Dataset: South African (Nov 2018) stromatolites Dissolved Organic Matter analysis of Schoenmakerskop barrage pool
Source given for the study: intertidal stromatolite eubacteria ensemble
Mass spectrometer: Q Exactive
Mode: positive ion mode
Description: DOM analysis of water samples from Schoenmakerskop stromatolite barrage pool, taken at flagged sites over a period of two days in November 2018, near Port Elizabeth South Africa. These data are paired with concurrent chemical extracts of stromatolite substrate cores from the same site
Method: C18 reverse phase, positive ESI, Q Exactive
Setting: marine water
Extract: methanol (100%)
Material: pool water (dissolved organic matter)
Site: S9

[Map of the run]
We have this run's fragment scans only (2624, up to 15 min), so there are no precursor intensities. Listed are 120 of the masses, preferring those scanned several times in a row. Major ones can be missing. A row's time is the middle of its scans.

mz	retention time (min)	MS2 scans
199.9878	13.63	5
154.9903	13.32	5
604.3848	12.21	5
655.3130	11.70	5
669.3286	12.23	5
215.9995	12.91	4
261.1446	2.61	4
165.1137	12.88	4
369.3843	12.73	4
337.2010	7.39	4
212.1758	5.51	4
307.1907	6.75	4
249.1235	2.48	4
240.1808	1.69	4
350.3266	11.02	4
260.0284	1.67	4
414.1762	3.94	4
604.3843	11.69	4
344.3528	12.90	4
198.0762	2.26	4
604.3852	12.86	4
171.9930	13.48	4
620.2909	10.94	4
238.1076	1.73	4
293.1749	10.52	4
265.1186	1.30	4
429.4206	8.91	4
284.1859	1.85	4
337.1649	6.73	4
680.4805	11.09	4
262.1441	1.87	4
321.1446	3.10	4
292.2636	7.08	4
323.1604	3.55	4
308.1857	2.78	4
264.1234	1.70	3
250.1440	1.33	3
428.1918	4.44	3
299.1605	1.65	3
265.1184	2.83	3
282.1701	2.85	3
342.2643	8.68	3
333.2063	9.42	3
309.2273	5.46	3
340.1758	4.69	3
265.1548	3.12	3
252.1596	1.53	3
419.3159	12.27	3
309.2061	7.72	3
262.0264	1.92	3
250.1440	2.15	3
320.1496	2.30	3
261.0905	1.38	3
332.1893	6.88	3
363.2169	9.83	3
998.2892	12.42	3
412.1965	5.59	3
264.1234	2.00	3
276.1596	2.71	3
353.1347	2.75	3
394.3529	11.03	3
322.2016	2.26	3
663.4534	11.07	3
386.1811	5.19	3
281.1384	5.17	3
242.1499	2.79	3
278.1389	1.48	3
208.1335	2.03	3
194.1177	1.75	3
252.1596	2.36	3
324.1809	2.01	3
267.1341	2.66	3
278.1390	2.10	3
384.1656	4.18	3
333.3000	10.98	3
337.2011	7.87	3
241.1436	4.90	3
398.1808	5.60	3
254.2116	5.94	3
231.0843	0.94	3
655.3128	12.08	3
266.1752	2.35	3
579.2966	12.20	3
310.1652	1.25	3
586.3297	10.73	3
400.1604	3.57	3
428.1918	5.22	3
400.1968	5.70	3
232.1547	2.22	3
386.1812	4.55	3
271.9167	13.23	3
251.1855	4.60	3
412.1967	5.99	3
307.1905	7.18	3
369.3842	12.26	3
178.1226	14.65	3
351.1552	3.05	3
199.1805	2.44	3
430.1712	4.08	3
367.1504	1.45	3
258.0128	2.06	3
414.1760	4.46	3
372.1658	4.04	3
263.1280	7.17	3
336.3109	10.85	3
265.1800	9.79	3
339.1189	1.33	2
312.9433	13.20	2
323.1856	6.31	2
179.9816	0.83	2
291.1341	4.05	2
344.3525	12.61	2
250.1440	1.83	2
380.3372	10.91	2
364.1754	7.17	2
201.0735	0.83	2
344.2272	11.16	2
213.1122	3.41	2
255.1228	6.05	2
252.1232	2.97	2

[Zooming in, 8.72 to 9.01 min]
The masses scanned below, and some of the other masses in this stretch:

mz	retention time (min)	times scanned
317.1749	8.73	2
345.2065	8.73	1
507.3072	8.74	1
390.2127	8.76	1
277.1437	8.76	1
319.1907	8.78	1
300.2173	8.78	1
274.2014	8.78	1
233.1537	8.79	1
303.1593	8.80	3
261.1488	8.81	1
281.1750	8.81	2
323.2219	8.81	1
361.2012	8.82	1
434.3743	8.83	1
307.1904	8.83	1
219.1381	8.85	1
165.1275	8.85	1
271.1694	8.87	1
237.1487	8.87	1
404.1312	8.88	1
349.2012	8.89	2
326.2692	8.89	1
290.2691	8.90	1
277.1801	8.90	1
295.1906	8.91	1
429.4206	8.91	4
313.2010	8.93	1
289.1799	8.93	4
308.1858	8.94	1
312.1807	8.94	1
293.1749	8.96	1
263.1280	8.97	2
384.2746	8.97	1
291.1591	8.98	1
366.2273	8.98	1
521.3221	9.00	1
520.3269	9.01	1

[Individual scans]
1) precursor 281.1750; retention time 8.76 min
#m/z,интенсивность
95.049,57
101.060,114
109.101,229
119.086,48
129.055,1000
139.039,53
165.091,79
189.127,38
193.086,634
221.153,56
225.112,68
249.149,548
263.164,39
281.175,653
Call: The ion is C16H25O4+.
Peak assignments:
  95.049: C6H7O+
  101.060: C5H9O2+
  109.101: C8H13+
  119.086: C9H11+
  129.055: C6H9O3+
  139.039: C7H7O3+
  165.091: C10H13O2+
  193.086: C11H13O3+ loss of C5H12O
  221.153: C14H21O2+ loss of C2H4O2
  225.112: C12H17O4+ loss of C4H8
  249.149: C15H21O3+ loss of CH4O
  281.175: C16H25O4+ precursor

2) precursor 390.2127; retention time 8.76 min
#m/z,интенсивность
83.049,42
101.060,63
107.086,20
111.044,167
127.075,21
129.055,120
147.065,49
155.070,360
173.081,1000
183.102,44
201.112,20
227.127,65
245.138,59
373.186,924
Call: C18H32NO8+; most likely C18H28O8 as [M+NH4]+. No structure assigned. Likely class: Carboxylic acids and derivatives.
Chance of each structure for C18H28O8 [M+NH4]+:
  O=C1CCCCC(=O)OCCOC(=O)CCCCC(=O)OCCCCO1 (in silico), p=0.11
  none of these, p=0.89
Peak assignments:
  83.049: C5H7O+
  101.060: C5H9O2+
  111.044: C6H7O2+
  129.055: C6H9O3+
  147.065: C6H11O4+
  155.070: C8H11O3+
  173.081: C8H13O4+
  183.102: C10H15O3+
  227.127: C12H19O4+
  245.138: C12H21O5+
  373.186: C18H29O8+ loss of NH3

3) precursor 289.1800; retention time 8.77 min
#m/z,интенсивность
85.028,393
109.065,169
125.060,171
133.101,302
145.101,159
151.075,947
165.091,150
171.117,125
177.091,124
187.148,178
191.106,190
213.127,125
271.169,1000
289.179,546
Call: The ion is C18H25O3+.
Peak assignments:
  85.028: C4H5O2+
  109.065: C7H9O+
  125.060: C7H9O2+
  133.101: C10H13+
  145.101: C11H13+
  151.075: C9H11O2+
  165.091: C10H13O2+
  171.117: C13H15+
  177.091: C11H13O2+
  187.148: C14H19+
  191.106: C12H15O2+ loss of C6H10O
  213.127: C15H17O+ loss of C3H8O2
  271.169: C18H23O2+ loss of H2O
  289.179: C18H25O3+ precursor

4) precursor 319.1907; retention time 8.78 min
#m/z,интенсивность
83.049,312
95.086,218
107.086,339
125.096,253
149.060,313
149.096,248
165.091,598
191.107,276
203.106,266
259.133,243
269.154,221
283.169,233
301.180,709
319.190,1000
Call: The ion is C19H27O4+.
Peak assignments:
  83.049: C5H7O+
  95.086: C7H11+
  107.086: C8H11+
  125.096: C8H13O+
  149.060: C9H9O2+
  149.096: C10H13O+
  165.091: C10H13O2+
  191.107: C12H15O2+
  203.106: C13H15O2+
  259.133: C16H19O3+ loss of C3H8O
  269.154: C18H21O2+
  283.169: C19H23O2+ loss of 2 H2O
  301.180: C19H25O3+ loss of H2O
  319.190: C19H27O4+ precursor

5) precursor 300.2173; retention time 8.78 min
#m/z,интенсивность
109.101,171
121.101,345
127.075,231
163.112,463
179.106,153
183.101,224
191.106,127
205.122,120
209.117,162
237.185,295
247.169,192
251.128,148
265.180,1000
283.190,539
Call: C16H30NO4+; most likely C16H26O4 as [M+NH4]+. No structure assigned.
Peak assignments:
  109.101: C8H13+
  121.101: C9H13+
  127.075: C7H11O2+
  163.112: C11H15O+
  183.101: C10H15O3+
  205.122: C13H17O2+
  237.185: C15H25O2+ loss of CH5NO2
  247.169: C16H23O2+ loss of 2 H2O + NH3
  265.180: C16H25O3+ loss of H2O + NH3
  283.190: C16H27O4+ loss of NH3

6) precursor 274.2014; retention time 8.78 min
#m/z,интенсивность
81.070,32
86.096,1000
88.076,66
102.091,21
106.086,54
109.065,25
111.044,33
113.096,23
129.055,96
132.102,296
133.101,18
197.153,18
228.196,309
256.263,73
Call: C14H28NO4+; most likely C14H27NO4 as [M+H]+. No structure assigned. Likely class: Carboxylic acids and derivatives.
Peak assignments:
  86.096: C5H12N+
  88.076: C4H10NO+
  106.086: C4H12NO2+
  129.055: C6H9O3+
  132.102: C6H14NO2+
  228.196: C13H26NO2+ loss of CH2O2

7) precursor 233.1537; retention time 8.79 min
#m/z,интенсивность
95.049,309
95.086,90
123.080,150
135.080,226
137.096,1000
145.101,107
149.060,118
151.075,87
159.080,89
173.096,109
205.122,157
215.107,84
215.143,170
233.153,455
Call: The ion is C15H21O2+.
Peak assignments:
  95.049: C6H7O+
  95.086: C7H11+
  123.080: C8H11O+
  135.080: C9H11O+ loss of C6H10O
  137.096: C9H13O+ loss of C6H8O
  145.101: C11H13+ loss of C4H8O2
  149.060: C9H9O2+ loss of C6H12
  151.075: C9H11O2+ loss of C6H10
  159.080: C11H11O+ loss of C4H10O
  173.096: C12H13O+ loss of C3H8O
  205.122: C13H17O2+ loss of C2H4
  215.143: C15H19O+ loss of H2O
  233.153: C15H21O2+ precursor

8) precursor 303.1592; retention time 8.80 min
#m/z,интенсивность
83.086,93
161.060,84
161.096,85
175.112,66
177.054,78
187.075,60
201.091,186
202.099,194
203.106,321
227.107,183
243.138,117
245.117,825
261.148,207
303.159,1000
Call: The ion is C18H23O4+.
Peak assignments:
  83.086: C6H11+
  161.060: C10H9O2+
  161.096: C11H13O+
  175.112: C12H15O+
  177.054: C10H9O3+
  187.075: C12H11O2+
  201.091: C13H13O2+
  202.099: C13H14O2+•
  203.106: C13H15O2+
  227.107: C15H15O2+ loss of C3H8O2
  243.138: C16H19O2+ loss of C2H4O2
  245.117: C15H17O3+ loss of C3H6O
  261.148: C16H21O3+ loss of C2H2O
  303.159: C18H23O4+ precursor

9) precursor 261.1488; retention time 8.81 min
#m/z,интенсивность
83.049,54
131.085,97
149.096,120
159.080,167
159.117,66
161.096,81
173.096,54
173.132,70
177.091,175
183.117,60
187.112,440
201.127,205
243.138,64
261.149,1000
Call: The ion is C16H21O3+.
Peak assignments:
  83.049: C5H7O+
  131.085: C10H11+
  149.096: C10H13O+
  159.080: C11H11O+
  159.117: C12H15+
  161.096: C11H13O+
  173.096: C12H13O+ loss of C4H8O2
  173.132: C13H17+ loss of C3H4O3
  177.091: C11H13O2+ loss of C5H8O
  183.117: C14H15+ loss of C2H6O3
  187.112: C13H15O+ loss of C3H6O2
  201.127: C14H17O+ loss of C2H4O2
  243.138: C16H19O2+ loss of H2O
  261.149: C16H21O3+ precursor

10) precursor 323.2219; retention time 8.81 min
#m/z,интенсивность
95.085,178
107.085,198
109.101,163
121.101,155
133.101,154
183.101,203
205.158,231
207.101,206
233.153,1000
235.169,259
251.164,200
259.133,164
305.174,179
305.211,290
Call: The ion is C19H31O4+.
Peak assignments:
  95.085: C7H11+
  107.085: C8H11+
  109.101: C8H13+
  121.101: C9H13+
  133.101: C10H13+
  183.101: C10H15O3+
  205.158: C14H21O+
  207.101: C12H15O3+
  233.153: C15H21O2+ loss of C4H10O2
  235.169: C15H23O2+ loss of C4H8O2
  251.164: C15H23O3+ loss of C4H8O
  305.211: C19H29O3+ loss of H2O

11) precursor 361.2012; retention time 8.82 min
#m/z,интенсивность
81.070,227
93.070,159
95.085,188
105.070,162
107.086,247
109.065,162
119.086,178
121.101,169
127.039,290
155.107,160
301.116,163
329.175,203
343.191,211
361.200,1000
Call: The ion is C21H29O5+.
Peak assignments:
  81.070: C6H9+
  93.070: C7H9+
  95.085: C7H11+
  105.070: C8H9+
  107.086: C8H11+
  109.065: C7H9O+
  119.086: C9H11+
  121.101: C9H13+
  127.039: C6H7O3+
  155.107: C9H15O2+
  329.175: C20H25O4+ loss of CH4O
  343.191: C21H27O4+ loss of H2O
  361.200: C21H29O5+ precursor

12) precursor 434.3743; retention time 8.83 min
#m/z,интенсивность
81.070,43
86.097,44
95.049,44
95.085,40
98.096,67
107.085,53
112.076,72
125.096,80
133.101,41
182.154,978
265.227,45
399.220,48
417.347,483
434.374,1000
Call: C26H48N3O2+; most likely C26H47N3O2 as [M+H]+. No structure assigned.
Peak assignments:
  81.070: C6H9+
  86.097: C5H12N+
  95.049: C6H7O+
  95.085: C7H11+
  98.096: C6H12N+
  107.085: C8H11+
  112.076: C6H10NO+
  125.096: C8H13O+
  133.101: C10H13+
  182.154: C11H20NO+
  265.227: C16H29N2O+
  417.347: C26H45N2O2+ loss of NH3
  434.374: C26H48N3O2+ precursor

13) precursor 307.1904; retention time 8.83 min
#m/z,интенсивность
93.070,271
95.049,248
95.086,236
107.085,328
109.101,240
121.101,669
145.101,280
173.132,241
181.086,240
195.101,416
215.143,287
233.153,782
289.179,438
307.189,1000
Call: The ion is C18H27O4+.
Peak assignments:
  93.070: C7H9+
  95.049: C6H7O+
  95.086: C7H11+
  107.085: C8H11+
  109.101: C8H13+
  121.101: C9H13+
  145.101: C11H13+
  173.132: C13H17+
  181.086: C10H13O3+
  195.101: C11H15O3+
  215.143: C15H19O+ loss of C3H8O3
  233.153: C15H21O2+ loss of C3H6O2
  289.179: C18H25O3+ loss of H2O
  307.189: C18H27O4+ precursor

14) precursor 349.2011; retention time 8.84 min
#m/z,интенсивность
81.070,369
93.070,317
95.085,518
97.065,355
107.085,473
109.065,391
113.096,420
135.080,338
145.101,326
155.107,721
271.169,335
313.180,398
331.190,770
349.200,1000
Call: The ion is C20H29O5+.
Peak assignments:
  81.070: C6H9+
  93.070: C7H9+
  95.085: C7H11+
  97.065: C6H9O+
  107.085: C8H11+
  109.065: C7H9O+
  113.096: C7H13O+
  135.080: C9H11O+
  145.101: C11H13+
  155.107: C9H15O2+
  271.169: C18H23O2+ loss of C2H6O3
  313.180: C20H25O3+ loss of 2 H2O
  331.190: C20H27O4+ loss of H2O
  349.200: C20H29O5+ precursor

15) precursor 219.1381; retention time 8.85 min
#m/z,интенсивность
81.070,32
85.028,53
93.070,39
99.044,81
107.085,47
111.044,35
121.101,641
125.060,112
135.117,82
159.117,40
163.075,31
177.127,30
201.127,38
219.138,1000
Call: The ion is C14H19O2+. May be an in-source fragment.
Peak assignments:
  81.070: C6H9+
  85.028: C4H5O2+
  93.070: C7H9+
  99.044: C5H7O2+
  107.085: C8H11+
  111.044: C6H7O2+
  121.101: C9H13+ loss of C5H6O2
  125.060: C7H9O2+ loss of C7H10
  135.117: C10H15+ loss of C4H4O2
  159.117: C12H15+ loss of C2H4O2
  163.075: C10H11O2+ loss of C4H8
  177.127: C12H17O+ loss of C2H2O
  201.127: C14H17O+ loss of H2O
  219.138: C14H19O2+ precursor

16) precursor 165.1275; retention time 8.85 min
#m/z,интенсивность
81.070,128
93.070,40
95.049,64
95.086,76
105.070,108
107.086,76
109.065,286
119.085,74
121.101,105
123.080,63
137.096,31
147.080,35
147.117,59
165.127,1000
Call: The ion is C11H17O+.
Peak assignments:
  81.070: C6H9+ loss of C5H8O
  93.070: C7H9+ loss of C4H8O
  95.049: C6H7O+ loss of C5H10
  95.086: C7H11+ loss of C4H6O
  105.070: C8H9+ loss of C3H8O
  107.086: C8H11+ loss of C3H6O
  109.065: C7H9O+ loss of C4H8
  119.085: C9H11+ loss of C2H6O
  121.101: C9H13+ loss of C2H4O
  123.080: C8H11O+ loss of C3H6
  137.096: C9H13O+ loss of C2H4
  147.117: C11H15+ loss of H2O
  165.127: C11H17O+ precursor

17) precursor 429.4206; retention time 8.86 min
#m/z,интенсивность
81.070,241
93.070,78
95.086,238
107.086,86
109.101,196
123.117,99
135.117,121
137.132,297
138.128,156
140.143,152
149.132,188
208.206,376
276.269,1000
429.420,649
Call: Tentatively CC(C)=CCNCCCCN(CC=C(C)C)CC1C(C)=CCC2C(C)(C)CCCC12C or a related isomer (C29H52N2, [M+H]+).
Chance of each structure for C29H52N2 [M+H]+:
  CC(C)=CCNCCCCN(CC=C(C)C)CC1C(C)=CCC2C(C)(C)CCCC12C, p=0.19
  CC(C)=CCCC(C)=CCCC(C)=CCNCCCCNCC=C(C)CCC=C(C)C (in silico), p=0.10
  none of these, p=0.71
Peak assignments:
  81.070: C6H9+
  93.070: C7H9+
  95.086: C7H11+
  107.086: C8H11+
  109.101: C8H13+
  123.117: C9H15+
  135.117: C10H15+
  137.132: C10H17+
  138.128: C9H16N+
  140.143: C9H18N+
  149.132: C11H17+
  208.206: C14H26N+
  276.269: C19H34N+
  429.420: C29H53N2+ precursor

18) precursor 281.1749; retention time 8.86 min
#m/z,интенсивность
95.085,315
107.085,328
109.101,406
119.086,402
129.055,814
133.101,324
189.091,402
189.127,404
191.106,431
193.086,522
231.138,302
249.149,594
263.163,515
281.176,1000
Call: The ion is C16H25O4+.
Peak assignments:
  95.085: C7H11+
  107.085: C8H11+
  109.101: C8H13+
  119.086: C9H11+
  129.055: C6H9O3+
  133.101: C10H13+
  189.127: C13H17O+ loss of C3H8O3
  191.106: C12H15O2+ loss of C4H10O2
  193.086: C11H13O3+ loss of C5H12O
  231.138: C15H19O2+
  249.149: C15H21O3+ loss of CH4O
  263.163: C16H23O3+ loss of H2O
  281.176: C16H25O4+ precursor

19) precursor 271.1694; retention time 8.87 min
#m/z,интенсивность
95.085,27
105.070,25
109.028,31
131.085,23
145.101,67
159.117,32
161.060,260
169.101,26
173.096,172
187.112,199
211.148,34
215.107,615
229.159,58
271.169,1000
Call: The ion is C18H23O2+.
Peak assignments:
  95.085: C7H11+
  105.070: C8H9+
  109.028: C6H5O2+
  145.101: C11H13+
  159.117: C12H15+
  161.060: C10H9O2+
  169.101: C13H13+
  173.096: C12H13O+ loss of C6H10O
  187.112: C13H15O+ loss of C5H8O
  211.148: C16H19+ loss of C2H4O2
  215.107: C14H15O2+ loss of C4H8
  229.159: C16H21O+ loss of C2H2O
  271.169: C18H23O2+ precursor

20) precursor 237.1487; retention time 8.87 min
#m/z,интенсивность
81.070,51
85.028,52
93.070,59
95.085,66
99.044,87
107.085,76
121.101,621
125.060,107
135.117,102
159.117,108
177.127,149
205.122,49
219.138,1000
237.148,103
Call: C14H21O3+; most likely C14H20O3 as [M+H]+. No structure assigned.
Peak assignments:
  81.070: C6H9+
  85.028: C4H5O2+
  93.070: C7H9+
  95.085: C7H11+
  99.044: C5H7O2+
  107.085: C8H11+
  121.101: C9H13+
  125.060: C7H9O2+
  135.117: C10H15+
  159.117: C12H15+ loss of C2H6O3
  177.127: C12H17O+ loss of C2H4O2
  205.122: C13H17O2+ loss of CH4O
  219.138: C14H19O2+ loss of H2O
  237.148: C14H21O3+ precursor

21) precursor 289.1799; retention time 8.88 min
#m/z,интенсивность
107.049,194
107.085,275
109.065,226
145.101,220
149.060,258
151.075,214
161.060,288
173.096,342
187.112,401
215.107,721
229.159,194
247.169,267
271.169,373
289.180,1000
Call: The ion is C18H25O3+.
Peak assignments:
  107.049: C7H7O+
  107.085: C8H11+
  109.065: C7H9O+
  145.101: C11H13+
  149.060: C9H9O2+
  151.075: C9H11O2+
  161.060: C10H9O2+
  173.096: C12H13O+
  187.112: C13H15O+
  215.107: C14H15O2+ loss of C4H10O
  229.159: C16H21O+ loss of C2H4O2
  247.169: C16H23O2+ loss of C2H2O
  271.169: C18H23O2+ loss of H2O
  289.180: C18H25O3+ precursor

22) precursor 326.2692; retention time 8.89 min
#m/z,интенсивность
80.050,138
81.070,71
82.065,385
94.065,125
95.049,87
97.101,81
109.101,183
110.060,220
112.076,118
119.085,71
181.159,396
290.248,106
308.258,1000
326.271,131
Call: The ion is C19H36NO3+.
Peak assignments:
  80.050: C5H6N+
  81.070: C6H9+
  82.065: C5H8N+
  94.065: C6H8N+
  95.049: C6H7O+
  97.101: C7H13+
  109.101: C8H13+
  110.060: C6H8NO+
  112.076: C6H10NO+
  119.085: C9H11+
  181.159: C12H21O+
  290.248: C19H32NO+ loss of 2 H2O
  308.258: C19H34NO2+ loss of H2O
  326.271: C19H36NO3+ precursor

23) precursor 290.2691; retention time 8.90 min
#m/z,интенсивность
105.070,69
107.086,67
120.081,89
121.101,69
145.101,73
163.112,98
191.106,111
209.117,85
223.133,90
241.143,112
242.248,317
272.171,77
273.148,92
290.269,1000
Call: Ion formula probably C16H36NO3+.
Peak assignments:
  105.070: C8H9+
  107.086: C8H11+
  121.101: C9H13+
  242.248: C15H32NO+ loss of CH4O2
  290.269: C16H36NO3+ precursor

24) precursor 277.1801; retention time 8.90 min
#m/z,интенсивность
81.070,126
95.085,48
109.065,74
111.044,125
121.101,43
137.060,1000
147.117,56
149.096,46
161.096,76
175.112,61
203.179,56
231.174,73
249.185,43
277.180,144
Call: The ion is C17H25O3+.
Peak assignments:
  81.070: C6H9+
  95.085: C7H11+
  109.065: C7H9O+
  111.044: C6H7O2+
  121.101: C9H13+
  137.060: C8H9O2+
  147.117: C11H15+
  149.096: C10H13O+
  161.096: C11H13O+
  175.112: C12H15O+
  203.179: C15H23+ loss of C2H2O3
  231.174: C16H23O+ loss of CH2O2
  249.185: C16H25O2+ loss of CO
  277.180: C17H25O3+ precursor

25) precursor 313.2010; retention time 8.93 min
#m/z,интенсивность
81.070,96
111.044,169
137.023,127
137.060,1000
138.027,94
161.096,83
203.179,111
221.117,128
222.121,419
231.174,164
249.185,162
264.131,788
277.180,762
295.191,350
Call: C17H29O5+; most likely C17H28O5 as [M+H]+. No structure assigned.
Chance of each structure for C17H28O5 [M+H]+:
  11-(2-hydroxy-3,4-dimethyl-5-oxofuran-2-yl)undecanoic acid, CC1=C(C)C(O)(CCCCCCCCCCC(=O)O)OC1=O, p=0.10
  none of these, p=0.90
Peak assignments:
  81.070: C6H9+
  111.044: C6H7O2+
  137.023: C7H5O3+
  137.060: C8H9O2+
  161.096: C11H13O+
  203.179: C15H23+
  231.174: C16H23O+
  249.185: C16H25O2+ loss of CH2O2 + H2O
  277.180: C17H25O3+ loss of 2 H2O
  295.191: C17H27O4+ loss of H2O

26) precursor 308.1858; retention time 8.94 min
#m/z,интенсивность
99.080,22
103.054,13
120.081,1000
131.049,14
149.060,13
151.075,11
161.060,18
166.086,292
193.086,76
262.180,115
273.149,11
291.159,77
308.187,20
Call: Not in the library, but it fragments like Phe-C6:0 (CCCCCC(=O)NC(Cc1ccccc1)C(=O)O) offset by +44.0262 = +C2H4O. Likely C17H25NO4, observed as [M+H]+. Treat the relationship as a lead only.
Peak assignments:
  99.080: C6H11O+
  103.054: C8H7+
  120.081: C8H10N+
  131.049: C9H7O+
  149.060: C9H9O2+
  151.075: C9H11O2+
  166.086: C9H12NO2+
  193.086: C11H13O3+
  308.187: C17H26NO4+ precursor

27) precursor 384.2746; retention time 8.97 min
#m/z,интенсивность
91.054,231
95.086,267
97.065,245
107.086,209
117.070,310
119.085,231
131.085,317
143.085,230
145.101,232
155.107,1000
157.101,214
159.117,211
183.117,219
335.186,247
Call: Ion formula probably C21H38NO5+.
Peak assignments:
  91.054: C7H7+
  95.086: C7H11+
  97.065: C6H9O+
  107.086: C8H11+
  117.070: C9H9+
  119.085: C9H11+
  131.085: C10H11+
  143.085: C11H11+
  145.101: C11H13+
  155.107: C9H15O2+
  157.101: C12H13+
  159.117: C12H15+
  183.117: C14H15+

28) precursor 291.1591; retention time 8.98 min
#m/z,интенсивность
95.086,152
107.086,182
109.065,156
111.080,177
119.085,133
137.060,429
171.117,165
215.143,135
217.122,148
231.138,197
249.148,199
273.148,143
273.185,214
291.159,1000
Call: Elutes with scan 26, and the two masses fit one molecule, C17H25NO4, as [M+H]+ there and [M+H-NH3]+ here. So this ion is probably C17H23O4+.
Peak assignments:
  95.086: C7H11+
  107.086: C8H11+
  109.065: C7H9O+
  111.080: C7H11O+
  119.085: C9H11+
  137.060: C8H9O2+
  171.117: C13H15+
  215.143: C15H19O+ loss of C2H4O3
  217.122: C14H17O2+ loss of C3H6O2
  231.138: C15H19O2+ loss of C2H4O2
  249.148: C15H21O3+ loss of C2H2O
  273.148: C17H21O3+ loss of H2O
  291.159: C17H23O4+ precursor

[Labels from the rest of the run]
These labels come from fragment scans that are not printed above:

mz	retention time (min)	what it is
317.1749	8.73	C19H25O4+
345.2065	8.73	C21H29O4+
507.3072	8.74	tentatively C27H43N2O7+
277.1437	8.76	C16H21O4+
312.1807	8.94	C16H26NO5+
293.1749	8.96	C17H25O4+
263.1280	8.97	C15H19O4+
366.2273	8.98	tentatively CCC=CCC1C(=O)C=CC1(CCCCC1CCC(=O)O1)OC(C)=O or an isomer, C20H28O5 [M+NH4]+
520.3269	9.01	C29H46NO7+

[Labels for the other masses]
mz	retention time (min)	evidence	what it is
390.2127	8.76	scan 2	probably C18H28O8 [M+NH4]+
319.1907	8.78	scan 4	C19H27O4+
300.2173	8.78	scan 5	probably C16H26O4 [M+NH4]+
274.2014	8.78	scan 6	probably C14H27NO4 [M+H]+
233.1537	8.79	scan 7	C15H21O2+
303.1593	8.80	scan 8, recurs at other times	C18H23O4+ (perhaps background, or a peak's tail)
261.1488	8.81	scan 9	C16H21O3+
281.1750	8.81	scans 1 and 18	C16H25O4+
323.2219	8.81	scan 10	C19H31O4+
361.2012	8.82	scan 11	C21H29O5+
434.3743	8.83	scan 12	probably C26H47N3O2 [M+H]+
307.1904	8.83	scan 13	C18H27O4+
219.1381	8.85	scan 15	C14H19O2+
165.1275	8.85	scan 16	C11H17O+
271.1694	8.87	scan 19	C18H23O2+
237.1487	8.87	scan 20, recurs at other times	probably C14H20O3 [M+H]+ (perhaps background, or a peak's tail)
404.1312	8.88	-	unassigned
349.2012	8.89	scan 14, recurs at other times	C20H29O5+ (perhaps background, or a peak's tail)
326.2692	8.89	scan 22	C19H36NO3+
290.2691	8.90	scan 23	tentatively C16H36NO3+
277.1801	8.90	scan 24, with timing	probably [M+H-2H2O]+ of the molecule that gives 313.2010 (C17H28O5)
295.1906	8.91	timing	probably [M+H-H2O]+ of the molecule that gives 313.2010 (C17H28O5)
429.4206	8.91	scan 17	tentatively CC(C)=CCNCCCCN(CC=C(C)C)CC1C(C)=CCC2C(C)(C)CCCC12C or an isomer, C29H52N2 [M+H]+
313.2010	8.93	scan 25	probably C17H28O5 [M+H]+
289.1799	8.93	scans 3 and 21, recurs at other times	C18H25O3+ (perhaps background, or a peak's tail)
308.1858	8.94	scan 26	probably C17H25NO4 [M+H]+
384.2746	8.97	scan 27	tentatively C21H38NO5+
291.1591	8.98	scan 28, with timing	probably [M+H-NH3]+ of the molecule that gives 308.1858 (C17H25NO4)
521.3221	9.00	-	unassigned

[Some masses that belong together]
- At 8.93 min, 3 masses probably come from one molecule, C17H28O5: 313.2010 [M+H]+, 295.1906 [M+H-H2O]+ and 277.1801 [M+H-2H2O]+.
- At 8.94 min, 2 masses probably come from one molecule, C17H25NO4: 308.1858 [M+H]+ and 291.1591 [M+H-NH3]+.